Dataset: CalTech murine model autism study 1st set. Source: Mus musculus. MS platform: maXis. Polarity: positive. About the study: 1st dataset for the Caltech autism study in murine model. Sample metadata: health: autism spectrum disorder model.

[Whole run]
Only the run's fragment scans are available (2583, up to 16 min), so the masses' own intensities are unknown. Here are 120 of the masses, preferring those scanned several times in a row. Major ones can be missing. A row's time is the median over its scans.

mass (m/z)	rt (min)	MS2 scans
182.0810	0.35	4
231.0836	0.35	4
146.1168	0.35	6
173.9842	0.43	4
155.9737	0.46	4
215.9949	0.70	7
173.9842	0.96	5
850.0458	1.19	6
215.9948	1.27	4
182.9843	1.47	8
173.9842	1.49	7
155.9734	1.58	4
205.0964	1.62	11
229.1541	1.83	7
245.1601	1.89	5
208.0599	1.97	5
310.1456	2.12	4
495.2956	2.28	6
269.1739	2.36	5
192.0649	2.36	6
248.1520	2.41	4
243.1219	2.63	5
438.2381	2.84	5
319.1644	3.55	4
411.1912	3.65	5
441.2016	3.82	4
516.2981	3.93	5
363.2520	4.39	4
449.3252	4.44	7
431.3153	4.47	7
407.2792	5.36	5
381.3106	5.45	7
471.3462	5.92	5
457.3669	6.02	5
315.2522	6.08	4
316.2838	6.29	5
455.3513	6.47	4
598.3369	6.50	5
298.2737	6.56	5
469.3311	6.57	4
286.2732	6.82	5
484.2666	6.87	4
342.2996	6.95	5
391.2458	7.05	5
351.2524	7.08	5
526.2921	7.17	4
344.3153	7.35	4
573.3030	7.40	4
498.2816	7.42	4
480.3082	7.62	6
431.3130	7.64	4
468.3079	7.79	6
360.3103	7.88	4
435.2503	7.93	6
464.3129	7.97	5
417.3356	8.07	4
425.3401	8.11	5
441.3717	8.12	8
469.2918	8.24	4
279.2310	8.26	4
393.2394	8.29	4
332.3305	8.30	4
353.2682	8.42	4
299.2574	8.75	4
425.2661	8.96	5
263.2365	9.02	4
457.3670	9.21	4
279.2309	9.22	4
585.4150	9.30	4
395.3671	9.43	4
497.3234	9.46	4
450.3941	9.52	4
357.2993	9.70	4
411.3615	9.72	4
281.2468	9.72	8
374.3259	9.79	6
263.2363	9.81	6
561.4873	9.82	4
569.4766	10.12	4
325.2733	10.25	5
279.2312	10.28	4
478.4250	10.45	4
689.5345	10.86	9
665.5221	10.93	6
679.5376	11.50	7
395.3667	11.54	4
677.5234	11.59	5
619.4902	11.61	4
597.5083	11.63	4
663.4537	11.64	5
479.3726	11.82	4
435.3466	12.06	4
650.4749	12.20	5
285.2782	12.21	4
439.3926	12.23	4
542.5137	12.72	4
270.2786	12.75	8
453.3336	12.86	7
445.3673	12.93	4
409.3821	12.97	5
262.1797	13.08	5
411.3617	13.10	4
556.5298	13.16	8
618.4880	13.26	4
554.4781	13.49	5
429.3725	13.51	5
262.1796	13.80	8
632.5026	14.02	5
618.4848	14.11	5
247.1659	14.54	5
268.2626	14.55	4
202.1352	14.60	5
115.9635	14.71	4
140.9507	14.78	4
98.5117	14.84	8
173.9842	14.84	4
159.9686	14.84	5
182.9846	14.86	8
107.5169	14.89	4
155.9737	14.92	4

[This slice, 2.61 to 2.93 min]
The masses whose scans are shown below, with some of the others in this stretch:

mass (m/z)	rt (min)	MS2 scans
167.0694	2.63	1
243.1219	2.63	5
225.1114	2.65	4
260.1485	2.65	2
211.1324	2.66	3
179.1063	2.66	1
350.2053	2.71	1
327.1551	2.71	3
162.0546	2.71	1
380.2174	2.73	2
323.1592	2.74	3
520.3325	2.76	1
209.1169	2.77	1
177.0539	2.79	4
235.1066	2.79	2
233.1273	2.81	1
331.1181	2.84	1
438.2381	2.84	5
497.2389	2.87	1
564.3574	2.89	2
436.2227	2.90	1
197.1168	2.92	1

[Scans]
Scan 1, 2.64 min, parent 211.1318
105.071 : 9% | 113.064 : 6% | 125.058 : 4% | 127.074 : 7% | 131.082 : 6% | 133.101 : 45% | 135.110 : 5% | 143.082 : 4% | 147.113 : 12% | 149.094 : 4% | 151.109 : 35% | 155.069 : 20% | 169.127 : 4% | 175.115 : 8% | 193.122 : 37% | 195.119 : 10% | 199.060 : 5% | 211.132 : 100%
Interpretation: The ion is C12H19O3+. This scan alone may not settle the call. (p = 0.98).
Fragment ions:
127.074 C7H11O2+
133.101 C10H13+
155.069 C8H11O3+
193.122 C12H17O2+
211.132 C12H19O3+ (precursor)
Chance of each structure for C12H18O3 [M+H]+:
Jasmonic acid, CCC=CCC1C(=O)CCC1CC(=O)O (0.09)
Botryosphaerinone, CCC=CCC1CC(=O)CC1CC(=O)O (0.03)
none of these (0.88)

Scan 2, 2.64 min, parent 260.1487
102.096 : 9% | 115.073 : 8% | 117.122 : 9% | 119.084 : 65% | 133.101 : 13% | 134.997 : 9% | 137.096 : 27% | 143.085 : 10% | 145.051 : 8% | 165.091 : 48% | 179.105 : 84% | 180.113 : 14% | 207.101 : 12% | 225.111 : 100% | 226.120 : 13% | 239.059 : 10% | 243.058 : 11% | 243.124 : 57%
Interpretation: C12H22NO5+; most likely C12H18O5 as [M+NH4]+. No structure assigned. (p = 0.91).
Fragment ions:
119.084 C9H11+
133.101 C10H13+
137.096 C9H13O+
143.085 C11H11+
165.091 C10H13O2+
179.105 C11H15O2+
207.101 C12H15O3+
225.111 C12H17O4+

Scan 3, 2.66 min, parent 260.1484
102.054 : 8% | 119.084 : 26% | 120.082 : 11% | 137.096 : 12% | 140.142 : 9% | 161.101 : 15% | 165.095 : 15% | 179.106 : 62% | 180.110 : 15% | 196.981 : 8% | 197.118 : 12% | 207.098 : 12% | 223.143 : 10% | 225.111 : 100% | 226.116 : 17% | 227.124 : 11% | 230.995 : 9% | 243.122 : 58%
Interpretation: The ion is C12H22NO5+. (p = 0.99).
Fragment ions:
119.084 C9H11+
137.096 C9H13O+
179.106 C11H15O2+
225.111 C12H17O4+
243.122 C12H19O5+

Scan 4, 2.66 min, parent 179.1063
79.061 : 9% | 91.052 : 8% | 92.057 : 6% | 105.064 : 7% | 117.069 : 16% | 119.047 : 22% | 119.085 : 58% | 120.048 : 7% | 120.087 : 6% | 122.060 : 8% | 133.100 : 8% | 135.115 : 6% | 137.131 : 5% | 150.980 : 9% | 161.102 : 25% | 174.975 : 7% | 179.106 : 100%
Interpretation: C11H15O2+; most likely C11H14O2 as [M+H]+. No structure assigned.

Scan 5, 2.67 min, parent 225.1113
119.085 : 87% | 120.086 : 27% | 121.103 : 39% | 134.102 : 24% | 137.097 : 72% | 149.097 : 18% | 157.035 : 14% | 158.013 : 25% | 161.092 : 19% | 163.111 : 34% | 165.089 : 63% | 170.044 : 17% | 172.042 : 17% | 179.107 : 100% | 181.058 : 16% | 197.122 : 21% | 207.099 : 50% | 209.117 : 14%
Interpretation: Comes out with scan 2, and together they fit one molecule, C12H18O5, as [M+NH4]+ there and [M+H-H2O]+ here. That would make the ion C12H17O4+.

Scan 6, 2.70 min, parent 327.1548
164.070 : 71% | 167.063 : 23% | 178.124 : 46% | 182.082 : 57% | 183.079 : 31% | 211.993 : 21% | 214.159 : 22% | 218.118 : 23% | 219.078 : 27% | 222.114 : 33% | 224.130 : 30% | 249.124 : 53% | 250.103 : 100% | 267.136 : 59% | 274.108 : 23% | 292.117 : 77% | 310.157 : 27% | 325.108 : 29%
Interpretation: The ion is C15H23N2O6+. This scan alone may not settle the call.

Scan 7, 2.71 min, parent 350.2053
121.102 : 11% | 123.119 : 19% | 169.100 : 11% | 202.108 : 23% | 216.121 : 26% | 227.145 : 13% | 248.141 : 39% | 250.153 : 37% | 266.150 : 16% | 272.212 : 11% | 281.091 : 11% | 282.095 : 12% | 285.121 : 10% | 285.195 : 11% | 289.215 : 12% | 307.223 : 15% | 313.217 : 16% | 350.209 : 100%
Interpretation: By mass alone: 169.100 C13H13+.

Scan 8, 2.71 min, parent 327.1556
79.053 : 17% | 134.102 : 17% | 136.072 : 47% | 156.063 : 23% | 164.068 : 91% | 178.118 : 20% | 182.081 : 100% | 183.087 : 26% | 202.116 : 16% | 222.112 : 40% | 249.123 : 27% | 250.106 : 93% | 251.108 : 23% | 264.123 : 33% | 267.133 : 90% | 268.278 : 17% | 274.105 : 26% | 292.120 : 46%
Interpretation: The ion is C15H23N2O6+. (p = 0.99).
Fragment ions:
182.081 C9H12NO3+
222.112 C12H16NO3+
249.123 C13H17N2O3+
250.106 C13H16NO4+
264.123 C14H18NO4+
267.133 C13H19N2O4+

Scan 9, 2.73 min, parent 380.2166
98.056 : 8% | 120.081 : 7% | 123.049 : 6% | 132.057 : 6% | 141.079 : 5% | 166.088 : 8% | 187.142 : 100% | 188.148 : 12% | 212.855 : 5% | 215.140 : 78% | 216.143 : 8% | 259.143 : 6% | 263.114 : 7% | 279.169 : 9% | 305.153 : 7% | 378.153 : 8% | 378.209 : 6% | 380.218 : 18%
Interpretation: Ion formula probably C19H30N3O5+. This scan alone may not settle the call.

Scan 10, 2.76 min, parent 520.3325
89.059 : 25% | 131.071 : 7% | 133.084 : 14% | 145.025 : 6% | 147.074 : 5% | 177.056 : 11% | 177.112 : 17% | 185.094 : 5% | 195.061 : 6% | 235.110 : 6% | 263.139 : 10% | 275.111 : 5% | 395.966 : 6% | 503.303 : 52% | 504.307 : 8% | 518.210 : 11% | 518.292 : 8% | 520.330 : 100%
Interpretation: Ion formula probably C22H50NO12+. (p = 0.70).
Fragment ions:
89.059 C4H9O2+
177.056 C13H7N+•
177.112 C8H17O4+
275.111 C12H19O7+
503.303 C22H47O12+
520.330 C22H50NO12+ (precursor)

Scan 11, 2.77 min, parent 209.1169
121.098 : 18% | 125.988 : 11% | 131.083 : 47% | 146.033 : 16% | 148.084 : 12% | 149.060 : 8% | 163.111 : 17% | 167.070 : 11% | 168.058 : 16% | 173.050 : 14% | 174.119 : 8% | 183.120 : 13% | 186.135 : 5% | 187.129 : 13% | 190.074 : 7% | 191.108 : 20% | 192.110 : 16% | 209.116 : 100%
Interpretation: Ion formula probably C12H17O3+. Some main peaks are unassigned, so the spectrum may be mixed.

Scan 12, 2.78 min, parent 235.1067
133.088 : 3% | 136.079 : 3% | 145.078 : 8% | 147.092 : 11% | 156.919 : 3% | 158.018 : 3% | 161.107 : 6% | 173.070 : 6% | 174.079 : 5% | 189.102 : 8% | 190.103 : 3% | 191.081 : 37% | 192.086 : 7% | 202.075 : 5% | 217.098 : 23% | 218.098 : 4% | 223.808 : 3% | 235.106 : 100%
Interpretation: The ion is C12H15N2O3+. This scan alone may not settle the call. (p = 0.91).
Fragment ions:
147.092 C9H11N2+
161.107 C10H13N2+
173.070 C10H9N2O+
189.102 C11H13N2O+
191.081 C10H11N2O2+
235.106 C12H15N2O3+ (precursor)

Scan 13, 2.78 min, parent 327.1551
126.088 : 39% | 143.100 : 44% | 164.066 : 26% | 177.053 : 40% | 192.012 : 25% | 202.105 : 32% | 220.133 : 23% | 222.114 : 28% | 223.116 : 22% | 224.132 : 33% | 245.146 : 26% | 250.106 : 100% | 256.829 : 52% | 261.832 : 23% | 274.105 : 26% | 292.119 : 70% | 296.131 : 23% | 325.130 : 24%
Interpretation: Ion formula probably C15H23N2O6+. This scan alone may not settle the call. Some main peaks are unassigned, so the spectrum may be mixed.

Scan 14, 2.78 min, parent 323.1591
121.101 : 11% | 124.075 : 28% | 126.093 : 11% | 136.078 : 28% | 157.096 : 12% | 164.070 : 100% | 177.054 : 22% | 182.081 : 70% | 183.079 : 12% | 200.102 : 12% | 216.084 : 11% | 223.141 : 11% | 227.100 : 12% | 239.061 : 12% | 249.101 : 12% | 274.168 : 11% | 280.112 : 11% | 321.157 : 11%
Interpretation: Ion formula probably C16H23N2O5+. (p = 0.57).
Fragment ions:
121.101 C9H13+
124.075 C7H10NO+
157.096 C7H13N2O2+
164.070 C9H10NO2+
177.054 C10H9O3+
182.081 C9H12NO3+
183.079 C13H11O+

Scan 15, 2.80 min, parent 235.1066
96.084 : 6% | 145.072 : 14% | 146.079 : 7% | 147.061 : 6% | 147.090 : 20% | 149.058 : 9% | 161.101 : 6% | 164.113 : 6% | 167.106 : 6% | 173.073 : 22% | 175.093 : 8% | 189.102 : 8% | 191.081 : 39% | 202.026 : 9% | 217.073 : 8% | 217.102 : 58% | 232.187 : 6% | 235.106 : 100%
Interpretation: The ion is C12H15N2O3+. This scan alone may not settle the call.

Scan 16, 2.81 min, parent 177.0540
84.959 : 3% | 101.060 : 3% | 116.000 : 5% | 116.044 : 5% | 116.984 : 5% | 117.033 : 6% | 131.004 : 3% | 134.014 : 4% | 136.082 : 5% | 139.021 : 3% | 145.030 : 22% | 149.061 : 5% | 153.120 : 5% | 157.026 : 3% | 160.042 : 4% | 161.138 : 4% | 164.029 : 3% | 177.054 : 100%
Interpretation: C10H9O3+; most likely C10H8O3 as [M+H]+. No structure assigned.

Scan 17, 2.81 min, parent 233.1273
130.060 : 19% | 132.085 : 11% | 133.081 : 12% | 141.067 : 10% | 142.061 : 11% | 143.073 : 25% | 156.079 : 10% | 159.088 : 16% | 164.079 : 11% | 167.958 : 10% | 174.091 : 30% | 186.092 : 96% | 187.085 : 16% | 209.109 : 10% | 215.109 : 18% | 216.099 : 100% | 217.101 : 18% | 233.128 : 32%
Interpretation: Ion formula probably C13H17N2O2+.

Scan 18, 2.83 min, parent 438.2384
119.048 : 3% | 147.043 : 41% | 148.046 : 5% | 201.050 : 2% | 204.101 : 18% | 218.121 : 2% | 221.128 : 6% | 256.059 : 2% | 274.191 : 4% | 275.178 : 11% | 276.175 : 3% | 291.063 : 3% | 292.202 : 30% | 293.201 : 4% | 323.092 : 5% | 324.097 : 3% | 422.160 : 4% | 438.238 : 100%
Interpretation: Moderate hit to Dicoumaroyl Spermidine, O=C(C=Cc1ccc(O)cc1)NCCCCNCCCNC(=O)C=Cc1ccc(O)cc1; C25H31N3O4 as [M+H]+. The formula is firmer than the structure. Compound class: Benzenoids / Benzene and substituted derivatives.
Fragment ions:
119.048 C8H7O+
147.043 C9H7O2+
204.101 C12H14NO2+
221.128 C12H17N2O2+
274.191 C16H24N3O+
275.178 C21H23+
292.202 C18H28O3+•
293.201 C20H25N2+
438.238 C25H32N3O4+ (precursor)

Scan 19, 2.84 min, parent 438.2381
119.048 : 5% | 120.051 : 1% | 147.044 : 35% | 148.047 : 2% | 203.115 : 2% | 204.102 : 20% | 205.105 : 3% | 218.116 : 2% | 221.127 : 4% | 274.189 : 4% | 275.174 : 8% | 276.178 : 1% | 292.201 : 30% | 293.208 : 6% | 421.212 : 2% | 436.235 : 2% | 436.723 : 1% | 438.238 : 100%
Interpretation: C25H31N3O4, [M+H]+: Dicoumaroyl Spermidine or an isomer (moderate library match). O=C(C=Cc1ccc(O)cc1)NCCCCNCCCNC(=O)C=Cc1ccc(O)cc1. (Benzenoids > Benzene and substituted derivatives).
Fragment ions:
119.048 C8H7O+
147.044 C9H7O2+
204.102 C12H14NO2+
221.127 C12H17N2O2+
275.174 C16H23N2O2+
292.201 C16H26N3O2+
438.238 C25H32N3O4+ (precursor)

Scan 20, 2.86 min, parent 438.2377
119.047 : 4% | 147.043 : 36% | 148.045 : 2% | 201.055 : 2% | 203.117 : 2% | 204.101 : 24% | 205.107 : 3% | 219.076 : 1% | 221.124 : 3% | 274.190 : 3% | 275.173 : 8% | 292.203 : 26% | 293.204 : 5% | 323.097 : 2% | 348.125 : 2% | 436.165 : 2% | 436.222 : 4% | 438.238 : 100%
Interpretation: [M+H]+ of C25H31N3O4, probably Dicoumaroyl Spermidine, O=C(C=Cc1ccc(O)cc1)NCCCCNCCCNC(=O)C=Cc1ccc(O)cc1. (p = 0.76).
Fragment ions:
119.047 C6H5N3+•
147.043 C9H7O2+ coumaroyl acylium
203.117 C12H15N2O+
204.101 C12H14NO2+ (piece *CCCNC(=O)C=Cc1ccc(O)cc1)
219.076 C11H11N2O3+
274.190 C16H24N3O+
292.203 C18H28O3+•
438.238 C25H32N3O4+ (precursor)
Chance of each structure for C25H31N3O4 [M+H]+:
Dicoumaroyl Spermidine, O=C(C=Cc1ccc(O)cc1)NCCCCNCCCNC(=O)C=Cc1ccc(O)cc1 (0.76)
O=C1CC(c2ccc(O)cc2)NCCCN(C(=O)C=Cc2ccc(O)cc2)CCCCN1 (0.07)
none of these (0.17)

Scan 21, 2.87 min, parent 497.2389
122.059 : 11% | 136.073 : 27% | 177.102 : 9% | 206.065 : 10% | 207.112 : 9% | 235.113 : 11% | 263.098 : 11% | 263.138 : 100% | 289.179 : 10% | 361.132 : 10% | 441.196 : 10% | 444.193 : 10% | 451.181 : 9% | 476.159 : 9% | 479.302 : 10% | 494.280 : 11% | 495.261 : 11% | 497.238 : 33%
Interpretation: Ion formula probably C26H33N4O6+. (p = 0.59).
Fragment ions:
122.059 C7H8NO+
177.102 C10H13N2O+
206.065 C7H12NO6+
207.112 C11H15N2O2+
263.098 C8H15N4O6+
263.138 C14H19N2O3+
289.179 C18H25O3+
497.238 C26H33N4O6+ (precursor)

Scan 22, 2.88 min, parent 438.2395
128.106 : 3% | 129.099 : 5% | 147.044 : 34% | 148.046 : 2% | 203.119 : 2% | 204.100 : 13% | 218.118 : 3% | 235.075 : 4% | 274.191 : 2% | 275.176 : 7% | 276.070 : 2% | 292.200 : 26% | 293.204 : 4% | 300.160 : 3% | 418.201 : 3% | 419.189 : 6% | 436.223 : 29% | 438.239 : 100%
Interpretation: Ion formula probably C25H32N3O4+. This scan alone may not settle the call.

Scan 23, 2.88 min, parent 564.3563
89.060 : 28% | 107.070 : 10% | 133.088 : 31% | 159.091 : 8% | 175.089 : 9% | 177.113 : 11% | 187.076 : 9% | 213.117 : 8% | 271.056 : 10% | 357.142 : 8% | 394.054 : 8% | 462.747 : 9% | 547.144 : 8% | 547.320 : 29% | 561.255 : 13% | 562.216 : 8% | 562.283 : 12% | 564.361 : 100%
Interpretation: By mass alone: 159.091 C10H11N2+, 107.070 C4H11O3+, 89.060 C4H9O2+. Possible markers: 159.091 (tryptophan immonium), 89.060 (polyethylene glycol unit).

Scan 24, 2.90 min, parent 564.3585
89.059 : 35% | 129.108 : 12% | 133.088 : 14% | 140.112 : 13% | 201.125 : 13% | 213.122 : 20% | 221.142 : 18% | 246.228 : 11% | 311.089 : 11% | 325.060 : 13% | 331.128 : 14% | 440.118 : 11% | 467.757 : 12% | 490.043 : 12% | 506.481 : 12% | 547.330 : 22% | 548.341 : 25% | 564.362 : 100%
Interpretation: Losses from the precursor: NH3 to 547.330. By mass alone: 89.059 C4H9O2+. Possible markers: 89.059 (polyethylene glycol unit).

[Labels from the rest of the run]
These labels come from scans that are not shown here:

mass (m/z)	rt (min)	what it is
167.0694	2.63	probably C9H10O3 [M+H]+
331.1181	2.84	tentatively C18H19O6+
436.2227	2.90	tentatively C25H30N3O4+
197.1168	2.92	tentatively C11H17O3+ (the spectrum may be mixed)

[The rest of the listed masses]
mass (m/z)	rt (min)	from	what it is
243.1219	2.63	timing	probably [M+H]+ of the molecule that gives 260.1485 (C12H18O5)
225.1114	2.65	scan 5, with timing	probably [M+H-H2O]+ of the molecule that gives 260.1485 (C12H18O5)
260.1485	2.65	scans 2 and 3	probably C12H18O5 [M+NH4]+
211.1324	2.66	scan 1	probably C12H19O3+
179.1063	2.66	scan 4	probably C11H14O2 [M+H]+
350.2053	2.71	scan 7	unlabelled
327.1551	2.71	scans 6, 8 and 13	probably C15H23N2O6+
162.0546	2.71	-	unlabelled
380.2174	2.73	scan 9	tentatively C19H30N3O5+
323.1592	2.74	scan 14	tentatively C16H23N2O5+
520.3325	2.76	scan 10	tentatively C22H50NO12+
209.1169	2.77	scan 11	tentatively C12H17O3+ (the spectrum may be mixed)
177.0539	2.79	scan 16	probably C10H8O3 [M+H]+
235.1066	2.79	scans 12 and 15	probably C12H15N2O3+
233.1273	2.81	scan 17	tentatively C13H17N2O2+
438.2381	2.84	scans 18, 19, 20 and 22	likely Dicoumaroyl Spermidine, C25H31N3O4 [M+H]+
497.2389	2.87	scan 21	tentatively C26H33N4O6+
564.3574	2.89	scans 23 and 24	unlabelled

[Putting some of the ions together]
- At 2.65 min, 3 masses probably come from one molecule, C12H18O5: 260.1485 [M+NH4]+, 243.1219 [M+H]+ and 225.1114 [M+H-H2O]+.